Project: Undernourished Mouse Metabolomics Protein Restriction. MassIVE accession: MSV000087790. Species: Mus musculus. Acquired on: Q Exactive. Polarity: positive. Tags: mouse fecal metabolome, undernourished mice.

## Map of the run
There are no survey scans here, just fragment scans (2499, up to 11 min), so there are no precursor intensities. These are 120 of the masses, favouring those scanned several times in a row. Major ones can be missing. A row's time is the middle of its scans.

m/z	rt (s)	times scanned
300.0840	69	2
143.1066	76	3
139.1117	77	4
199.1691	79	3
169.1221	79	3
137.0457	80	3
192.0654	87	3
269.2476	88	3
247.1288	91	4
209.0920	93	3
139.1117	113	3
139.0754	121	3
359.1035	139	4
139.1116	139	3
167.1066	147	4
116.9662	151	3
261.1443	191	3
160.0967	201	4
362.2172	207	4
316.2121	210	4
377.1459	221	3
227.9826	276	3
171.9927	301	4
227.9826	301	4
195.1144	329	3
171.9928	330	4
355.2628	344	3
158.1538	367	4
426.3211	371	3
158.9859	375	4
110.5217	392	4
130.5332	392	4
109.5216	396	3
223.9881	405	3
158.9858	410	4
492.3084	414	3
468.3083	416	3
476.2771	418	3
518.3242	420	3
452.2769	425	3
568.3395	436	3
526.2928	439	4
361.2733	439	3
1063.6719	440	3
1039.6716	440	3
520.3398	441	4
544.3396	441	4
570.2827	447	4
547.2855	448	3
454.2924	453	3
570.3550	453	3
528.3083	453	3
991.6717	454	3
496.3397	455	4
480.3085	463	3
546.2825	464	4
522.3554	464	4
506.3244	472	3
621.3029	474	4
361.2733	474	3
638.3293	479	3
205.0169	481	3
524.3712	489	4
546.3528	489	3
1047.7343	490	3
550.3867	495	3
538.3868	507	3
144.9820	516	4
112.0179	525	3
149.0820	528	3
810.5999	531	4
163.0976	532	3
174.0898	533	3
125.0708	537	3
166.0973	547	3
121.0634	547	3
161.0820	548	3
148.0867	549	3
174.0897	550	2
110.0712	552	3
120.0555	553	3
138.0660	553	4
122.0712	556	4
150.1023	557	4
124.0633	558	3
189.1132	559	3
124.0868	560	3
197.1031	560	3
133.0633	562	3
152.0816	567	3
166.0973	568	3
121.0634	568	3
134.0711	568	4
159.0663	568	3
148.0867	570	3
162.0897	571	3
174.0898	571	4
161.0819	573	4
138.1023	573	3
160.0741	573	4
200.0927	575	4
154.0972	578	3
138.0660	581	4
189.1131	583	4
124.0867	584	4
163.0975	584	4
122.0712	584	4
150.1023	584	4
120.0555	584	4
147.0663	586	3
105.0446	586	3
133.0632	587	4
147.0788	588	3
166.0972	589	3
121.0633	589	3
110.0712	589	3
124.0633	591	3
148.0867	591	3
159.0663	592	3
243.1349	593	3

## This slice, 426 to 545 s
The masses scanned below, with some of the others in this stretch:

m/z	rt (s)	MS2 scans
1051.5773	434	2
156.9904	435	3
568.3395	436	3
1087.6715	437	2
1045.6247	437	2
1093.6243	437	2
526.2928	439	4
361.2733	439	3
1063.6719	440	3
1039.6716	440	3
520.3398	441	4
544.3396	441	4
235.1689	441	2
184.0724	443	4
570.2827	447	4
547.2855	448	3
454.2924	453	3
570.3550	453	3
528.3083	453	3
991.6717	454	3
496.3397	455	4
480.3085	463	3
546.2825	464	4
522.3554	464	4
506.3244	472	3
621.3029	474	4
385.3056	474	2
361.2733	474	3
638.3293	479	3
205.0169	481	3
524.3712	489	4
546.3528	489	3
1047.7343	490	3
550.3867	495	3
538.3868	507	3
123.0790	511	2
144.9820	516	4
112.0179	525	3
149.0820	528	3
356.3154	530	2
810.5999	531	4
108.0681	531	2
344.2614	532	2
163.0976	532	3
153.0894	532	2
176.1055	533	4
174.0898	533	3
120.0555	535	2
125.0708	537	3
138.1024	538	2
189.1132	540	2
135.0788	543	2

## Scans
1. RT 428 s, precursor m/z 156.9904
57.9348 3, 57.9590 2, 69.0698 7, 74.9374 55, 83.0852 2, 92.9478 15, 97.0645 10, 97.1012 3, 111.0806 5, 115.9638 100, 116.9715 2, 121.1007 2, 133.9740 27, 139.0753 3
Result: Reads as inorganic or metal-containing ion. Estimated probability 0.80.

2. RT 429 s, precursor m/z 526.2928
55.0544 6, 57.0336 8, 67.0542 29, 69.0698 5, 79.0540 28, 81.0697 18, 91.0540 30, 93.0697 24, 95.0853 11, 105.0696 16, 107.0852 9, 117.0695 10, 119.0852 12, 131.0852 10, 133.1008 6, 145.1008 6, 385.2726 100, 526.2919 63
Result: [M+H]+ of LPE 22:6, C27H44NO7P (rule-based lipid annotation).
Annotated peaks:
- m/z 55.0544 C4H7+
- m/z 57.0336 C3H5O+
- m/z 67.0542 C5H7+
- m/z 69.0698 C5H9+
- m/z 79.0540 C6H7+
- m/z 81.0697 C6H9+
- m/z 91.0540 C7H7+
- m/z 93.0697 C7H9+
- m/z 95.0853 C7H11+
- m/z 105.0696 C8H9+
- m/z 107.0852 C8H11+
- m/z 117.0695 C9H9+
- m/z 119.0852 C9H11+
- m/z 131.0852 C10H11+
- m/z 133.1008 C10H13+
- m/z 145.1008 C11H13+
- m/z 385.2726 C25H37O3+ (loss of C2H8NO4P)
- m/z 526.2919 C27H45NO7P+ precursor

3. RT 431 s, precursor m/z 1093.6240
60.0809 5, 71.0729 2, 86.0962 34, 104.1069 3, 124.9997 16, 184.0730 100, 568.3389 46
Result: By mass alone: 86.0962 C5H12N+, 60.0809 C3H10N+. Formula: undetermined. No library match.

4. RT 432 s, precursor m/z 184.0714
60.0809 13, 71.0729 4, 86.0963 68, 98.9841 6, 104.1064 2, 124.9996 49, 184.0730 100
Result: By mass alone: 86.0963 C5H12N+, 60.0809 C3H10N+. Formula: undetermined. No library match.

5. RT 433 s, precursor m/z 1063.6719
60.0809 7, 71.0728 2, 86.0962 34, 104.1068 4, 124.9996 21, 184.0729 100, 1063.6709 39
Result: By mass alone: 86.0962 C5H12N+, 60.0809 C3H10N+. Formula: undetermined. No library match.

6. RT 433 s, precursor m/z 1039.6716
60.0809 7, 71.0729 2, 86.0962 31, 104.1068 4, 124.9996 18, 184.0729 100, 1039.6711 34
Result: Tentative composition C52H101N2O14P2+. Estimated probability 0.78. Likely class: Glycerophospholipids.
Annotated peaks:
- m/z 60.0809 C3H10N+
- m/z 86.0962 C5H12N+
- m/z 124.9996 C2H6O4P+
- m/z 184.0729 C5H15NO4P+
- m/z 1039.6711 C52H101N2O14P2+ precursor

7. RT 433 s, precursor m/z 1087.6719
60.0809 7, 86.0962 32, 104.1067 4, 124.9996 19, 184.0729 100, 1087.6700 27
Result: Probably LPC 20:4, C28H50NO7P, as [2M+H]+. This ion alone may not settle the call. Estimated probability 0.81.
Annotated peaks:
- m/z 60.0809 C3H10N+
- m/z 86.0962 C5H12N+
- m/z 124.9996 C2H6O4P+
- m/z 184.0729 C5H15NO4P+
- m/z 1087.6700 C56H101N2O14P2+ precursor

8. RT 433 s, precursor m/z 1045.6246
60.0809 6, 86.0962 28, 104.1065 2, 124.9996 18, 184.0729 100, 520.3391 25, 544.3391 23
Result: By mass alone: 86.0962 C5H12N+, 60.0809 C3H10N+. Formula: undetermined. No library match.

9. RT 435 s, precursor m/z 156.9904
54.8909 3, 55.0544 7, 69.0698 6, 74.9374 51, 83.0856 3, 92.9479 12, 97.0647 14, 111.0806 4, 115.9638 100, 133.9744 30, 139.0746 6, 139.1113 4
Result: Reads as inorganic or metal-containing ion. Estimated probability 0.80.

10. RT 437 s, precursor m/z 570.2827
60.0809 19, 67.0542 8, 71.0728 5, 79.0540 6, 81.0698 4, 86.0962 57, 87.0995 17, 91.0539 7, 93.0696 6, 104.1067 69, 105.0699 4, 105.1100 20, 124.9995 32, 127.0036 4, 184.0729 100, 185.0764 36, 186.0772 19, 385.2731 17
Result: Tentatively the lipid LPS 22:6 (C28H44NO9P, [M+H]+). Estimated probability 0.54.
Annotated peaks:
- m/z 60.0809 C3H10N+
- m/z 67.0542 C5H7+
- m/z 79.0540 C6H7+
- m/z 86.0962 C5H12N+
- m/z 91.0539 C7H7+
- m/z 93.0696 C7H9+
- m/z 104.1067 C5H14NO+
- m/z 105.0699 C8H9+
- m/z 124.9995 C2H6O4P+
- m/z 184.0729 C5H15NO4P+
- m/z 385.2731 C25H37O3+ (loss of C3H8NO6P)

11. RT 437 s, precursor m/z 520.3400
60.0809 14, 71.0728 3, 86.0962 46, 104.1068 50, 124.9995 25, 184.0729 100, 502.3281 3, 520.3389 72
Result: LPC 18:2, C26H50NO7P, [M+H]+; lysophosphatidylcholine by its class-specific fragments.
Annotated peaks:
- m/z 60.0809 C3H10N+
- m/z 86.0962 C5H12N+
- m/z 104.1068 C5H14NO+
- m/z 124.9995 C2H6O4P+
- m/z 184.0729 C5H15NO4P+
- m/z 520.3389 C26H51NO7P+ precursor

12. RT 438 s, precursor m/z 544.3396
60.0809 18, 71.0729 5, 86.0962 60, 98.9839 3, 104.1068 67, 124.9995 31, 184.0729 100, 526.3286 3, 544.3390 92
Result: Appears at about the same time as scan 7, and the two masses fit one molecule, C28H50NO7P, as [2M+H]+ there and [M+H]+ here. Lipid: LPC 20:4 (C28H50NO7P, [M+H]+).
Annotated peaks:
- m/z 60.0809 C3H10N+
- m/z 86.0962 C5H12N+
- m/z 104.1068 C5H14NO+
- m/z 124.9995 C2H6O4P+
- m/z 184.0729 C5H15NO4P+
- m/z 544.3390 C28H51NO7P+ precursor

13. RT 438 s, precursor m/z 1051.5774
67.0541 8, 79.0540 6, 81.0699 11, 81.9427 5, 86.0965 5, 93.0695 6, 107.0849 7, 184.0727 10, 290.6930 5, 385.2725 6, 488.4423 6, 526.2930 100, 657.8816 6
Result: Appears at about the same time as scan 2, and together they fit one molecule, C27H44NO7P, as [M+H]+ there and [2M+H]+ here. The ion is then C54H89N2O14P2+.

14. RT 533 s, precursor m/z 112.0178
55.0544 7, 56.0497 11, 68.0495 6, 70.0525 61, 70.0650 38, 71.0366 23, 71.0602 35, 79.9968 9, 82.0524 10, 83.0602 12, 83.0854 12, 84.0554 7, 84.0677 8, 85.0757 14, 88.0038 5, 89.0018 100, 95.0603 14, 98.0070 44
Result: Formula: undetermined. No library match.

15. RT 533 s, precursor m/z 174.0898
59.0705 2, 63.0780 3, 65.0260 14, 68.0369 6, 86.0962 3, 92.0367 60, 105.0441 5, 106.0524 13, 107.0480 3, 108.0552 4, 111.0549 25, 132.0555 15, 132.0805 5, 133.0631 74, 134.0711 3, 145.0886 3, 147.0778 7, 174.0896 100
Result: By mass alone: 132.0805 C9H10N+, 132.0555 C7H6N3+, 108.0552 C5H6N3+, 105.0441 C6H5N2+. Formula: undetermined. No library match.

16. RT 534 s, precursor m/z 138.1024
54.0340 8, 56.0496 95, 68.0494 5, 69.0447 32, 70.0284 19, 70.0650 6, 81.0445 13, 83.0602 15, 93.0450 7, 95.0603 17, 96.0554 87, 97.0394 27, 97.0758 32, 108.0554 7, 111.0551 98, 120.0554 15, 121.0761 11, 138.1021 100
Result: Composition C7H12N3+; not identified further. Estimated probability 1.00.
Annotated peaks:
- m/z 54.0340 C3H4N+ (loss of C4H8N2)
- m/z 56.0496 C3H6N+ (loss of C4H6N2)
- m/z 68.0494 C4H6N+ (loss of C3H6N2)
- m/z 69.0447 C3H5N2+ (loss of C4H7N)
- m/z 70.0650 C4H8N+ (loss of C3H4N2)
- m/z 81.0445 C4H5N2+ (loss of C3H7N)
- m/z 83.0602 C4H7N2+ (loss of C3H5N)
- m/z 93.0450 C5H5N2+ (loss of C2H7N)
- m/z 95.0603 C5H7N2+ (loss of C2H5N)
- m/z 96.0554 C4H6N3+ (loss of C3H6)
- m/z 97.0758 C5H9N2+ (loss of C2H3N)
- m/z 108.0554 C5H6N3+ (loss of C2H6)
- m/z 121.0761 C7H9N2+ (loss of NH3)
- m/z 138.1021 C7H12N3+ precursor

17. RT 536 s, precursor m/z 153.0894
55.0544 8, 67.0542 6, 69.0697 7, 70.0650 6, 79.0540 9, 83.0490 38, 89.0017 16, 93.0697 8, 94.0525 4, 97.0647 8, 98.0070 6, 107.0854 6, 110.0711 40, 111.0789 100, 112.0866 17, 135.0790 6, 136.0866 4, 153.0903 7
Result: Composition C9H13O2+; not identified further. Some main peaks are unassigned, so the spectrum may be mixed.

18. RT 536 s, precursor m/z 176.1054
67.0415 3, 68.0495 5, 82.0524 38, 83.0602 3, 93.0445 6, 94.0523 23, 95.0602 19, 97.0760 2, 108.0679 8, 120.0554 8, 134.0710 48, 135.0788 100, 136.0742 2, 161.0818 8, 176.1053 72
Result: By mass alone: 161.0818 C8H9N4+, 134.0710 C7H8N3+, 120.0554 C6H6N3+, 68.0495 C4H6N+. Formula: undetermined. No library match.

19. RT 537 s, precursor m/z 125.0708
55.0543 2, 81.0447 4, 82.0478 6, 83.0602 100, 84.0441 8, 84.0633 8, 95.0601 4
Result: Likely formula C6H8N2O ([M+H]+, ion C6H9N2O+). Estimated probability 0.80.
Annotated peaks:
- m/z 81.0447 C4H5N2+ (loss of C2H4O)
- m/z 83.0602 C4H7N2+ (loss of C2H2O)
- m/z 84.0441 C4H6NO+ (loss of C2H3N)
- m/z 95.0601 C5H7N2+ (loss of CH2O)

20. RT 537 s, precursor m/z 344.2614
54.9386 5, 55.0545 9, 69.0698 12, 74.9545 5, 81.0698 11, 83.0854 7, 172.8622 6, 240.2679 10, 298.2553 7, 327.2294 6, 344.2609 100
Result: Tentative composition C19H38NO2S+. Estimated probability 0.72.
Annotated peaks:
- m/z 55.0545 C4H7+
- m/z 69.0698 C5H9+
- m/z 81.0698 C6H9+
- m/z 83.0854 C6H11+
- m/z 240.2679 C16H34N+ (loss of C3H4O2S)
- m/z 298.2553 C18H36NS+ (loss of CH2O2)
- m/z 344.2609 C19H38NO2S+ precursor
Possible structures (probability):
- 2-amino-3-[(Z)-hexadec-9-enyl]sulfanylpropanoic acid, CCCCCCC=CCCCCCCCCSCC(N)C(=O)O as [M+H]+, p=9%
- CSC(C)(C)CCCC(C)CC=CC(C)=CC(=O)OC(C)C as [M+NH4]+, p=4%
- other, p=87%

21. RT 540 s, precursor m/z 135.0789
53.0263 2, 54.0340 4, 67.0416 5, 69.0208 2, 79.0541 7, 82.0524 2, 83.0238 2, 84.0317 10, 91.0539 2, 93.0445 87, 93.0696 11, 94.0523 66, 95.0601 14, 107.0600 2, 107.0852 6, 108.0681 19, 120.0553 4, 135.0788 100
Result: Mass differences fit HCN to 108.0681. By mass alone: 120.0553 C6H6N3+, 107.0852 C8H11+, 95.0601 C5H7N2+, 93.0696 C7H9+, 93.0445 C5H5N2+, 79.0541 C6H7+. Formula: undetermined. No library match.

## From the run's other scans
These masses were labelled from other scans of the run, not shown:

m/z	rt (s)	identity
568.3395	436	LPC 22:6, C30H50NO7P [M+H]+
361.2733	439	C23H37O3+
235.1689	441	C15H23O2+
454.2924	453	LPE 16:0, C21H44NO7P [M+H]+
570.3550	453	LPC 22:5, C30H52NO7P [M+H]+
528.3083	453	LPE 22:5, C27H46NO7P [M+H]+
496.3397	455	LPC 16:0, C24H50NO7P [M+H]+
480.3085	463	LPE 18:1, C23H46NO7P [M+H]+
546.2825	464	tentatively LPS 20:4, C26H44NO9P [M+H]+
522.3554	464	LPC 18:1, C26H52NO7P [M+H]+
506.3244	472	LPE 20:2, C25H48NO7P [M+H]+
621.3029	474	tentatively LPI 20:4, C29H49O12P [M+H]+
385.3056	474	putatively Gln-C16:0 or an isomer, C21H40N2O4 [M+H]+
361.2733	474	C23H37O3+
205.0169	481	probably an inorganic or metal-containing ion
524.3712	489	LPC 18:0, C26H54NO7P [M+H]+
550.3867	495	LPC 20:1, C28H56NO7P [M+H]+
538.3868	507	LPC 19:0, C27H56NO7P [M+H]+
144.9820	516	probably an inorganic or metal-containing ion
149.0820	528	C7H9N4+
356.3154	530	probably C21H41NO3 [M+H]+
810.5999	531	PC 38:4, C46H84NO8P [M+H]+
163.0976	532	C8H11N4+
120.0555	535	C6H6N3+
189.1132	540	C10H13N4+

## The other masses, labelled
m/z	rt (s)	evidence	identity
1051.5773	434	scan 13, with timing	probably [2M+H]+ of the molecule that gives 526.2928 (LPE 22:6)
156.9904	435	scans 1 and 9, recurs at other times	probably an inorganic or metal-containing ion (perhaps background, or a peak's tail)
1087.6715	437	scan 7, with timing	probably [2M+H]+ of the molecule that gives 544.3396 (LPC 20:4)
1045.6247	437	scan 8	not assigned
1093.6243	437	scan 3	not assigned
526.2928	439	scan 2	LPE 22:6, C27H44NO7P [M+H]+
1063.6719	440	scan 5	not assigned
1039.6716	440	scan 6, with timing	probably [2M+H]+ of the molecule that gives 520.3398 (LPC 18:2)
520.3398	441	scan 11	LPC 18:2, C26H50NO7P [M+H]+
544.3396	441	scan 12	LPC 20:4, C28H50NO7P [M+H]+
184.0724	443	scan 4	not assigned
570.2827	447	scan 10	tentatively LPS 22:6, C28H44NO9P [M+H]+
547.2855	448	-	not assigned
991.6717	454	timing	probably [2M+H]+ of the molecule that gives 496.3397 (LPC 16:0)
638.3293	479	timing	probably [M+NH4]+ of the molecule that gives 621.3029 (tentatively LPI 20:4)
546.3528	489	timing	probably [M+Na]+ of the molecule that gives 524.3712 (LPC 18:0)
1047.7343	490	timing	probably [2M+H]+ of the molecule that gives 524.3712 (LPC 18:0)
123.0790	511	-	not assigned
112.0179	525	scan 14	not assigned
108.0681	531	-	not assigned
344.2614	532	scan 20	tentatively C19H38NO2S+
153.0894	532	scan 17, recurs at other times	probably C9H13O2+ (the spectrum may be mixed) (perhaps background, or a peak's tail)
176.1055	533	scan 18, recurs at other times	not assigned (perhaps background, or a peak's tail)
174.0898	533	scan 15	not assigned
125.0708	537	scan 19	probably C6H8N2O [M+H]+
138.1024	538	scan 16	C7H12N3+
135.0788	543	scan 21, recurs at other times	not assigned (perhaps background, or a peak's tail)

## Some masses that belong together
- At 439 s, 2 masses probably come from one molecule, LPE 22:6 (C27H44NO7P): 526.2928 [M+H]+ and 1051.5773 [2M+H]+.
- At 441 s, 2 masses probably come from one molecule, LPC 18:2 (C26H50NO7P): 520.3398 [M+H]+ and 1039.6716 [2M+H]+.
- At 441 s, 2 masses probably come from one molecule, LPC 20:4 (C28H50NO7P): 544.3396 [M+H]+ and 1087.6715 [2M+H]+.
- At 455 s, 2 masses probably come from one molecule, LPC 16:0 (C24H50NO7P): 496.3397 [M+H]+ and 991.6717 [2M+H]+.
- At 474 s, 2 masses probably come from one molecule, tentatively LPI 20:4 (C29H49O12P): 621.3029 [M+H]+ and 638.3293 [M+NH4]+.
- At 489 s, 3 masses probably come from one molecule, LPC 18:0 (C26H54NO7P): 524.3712 [M+H]+, 546.3528 [M+Na]+ and 1047.7343 [2M+H]+.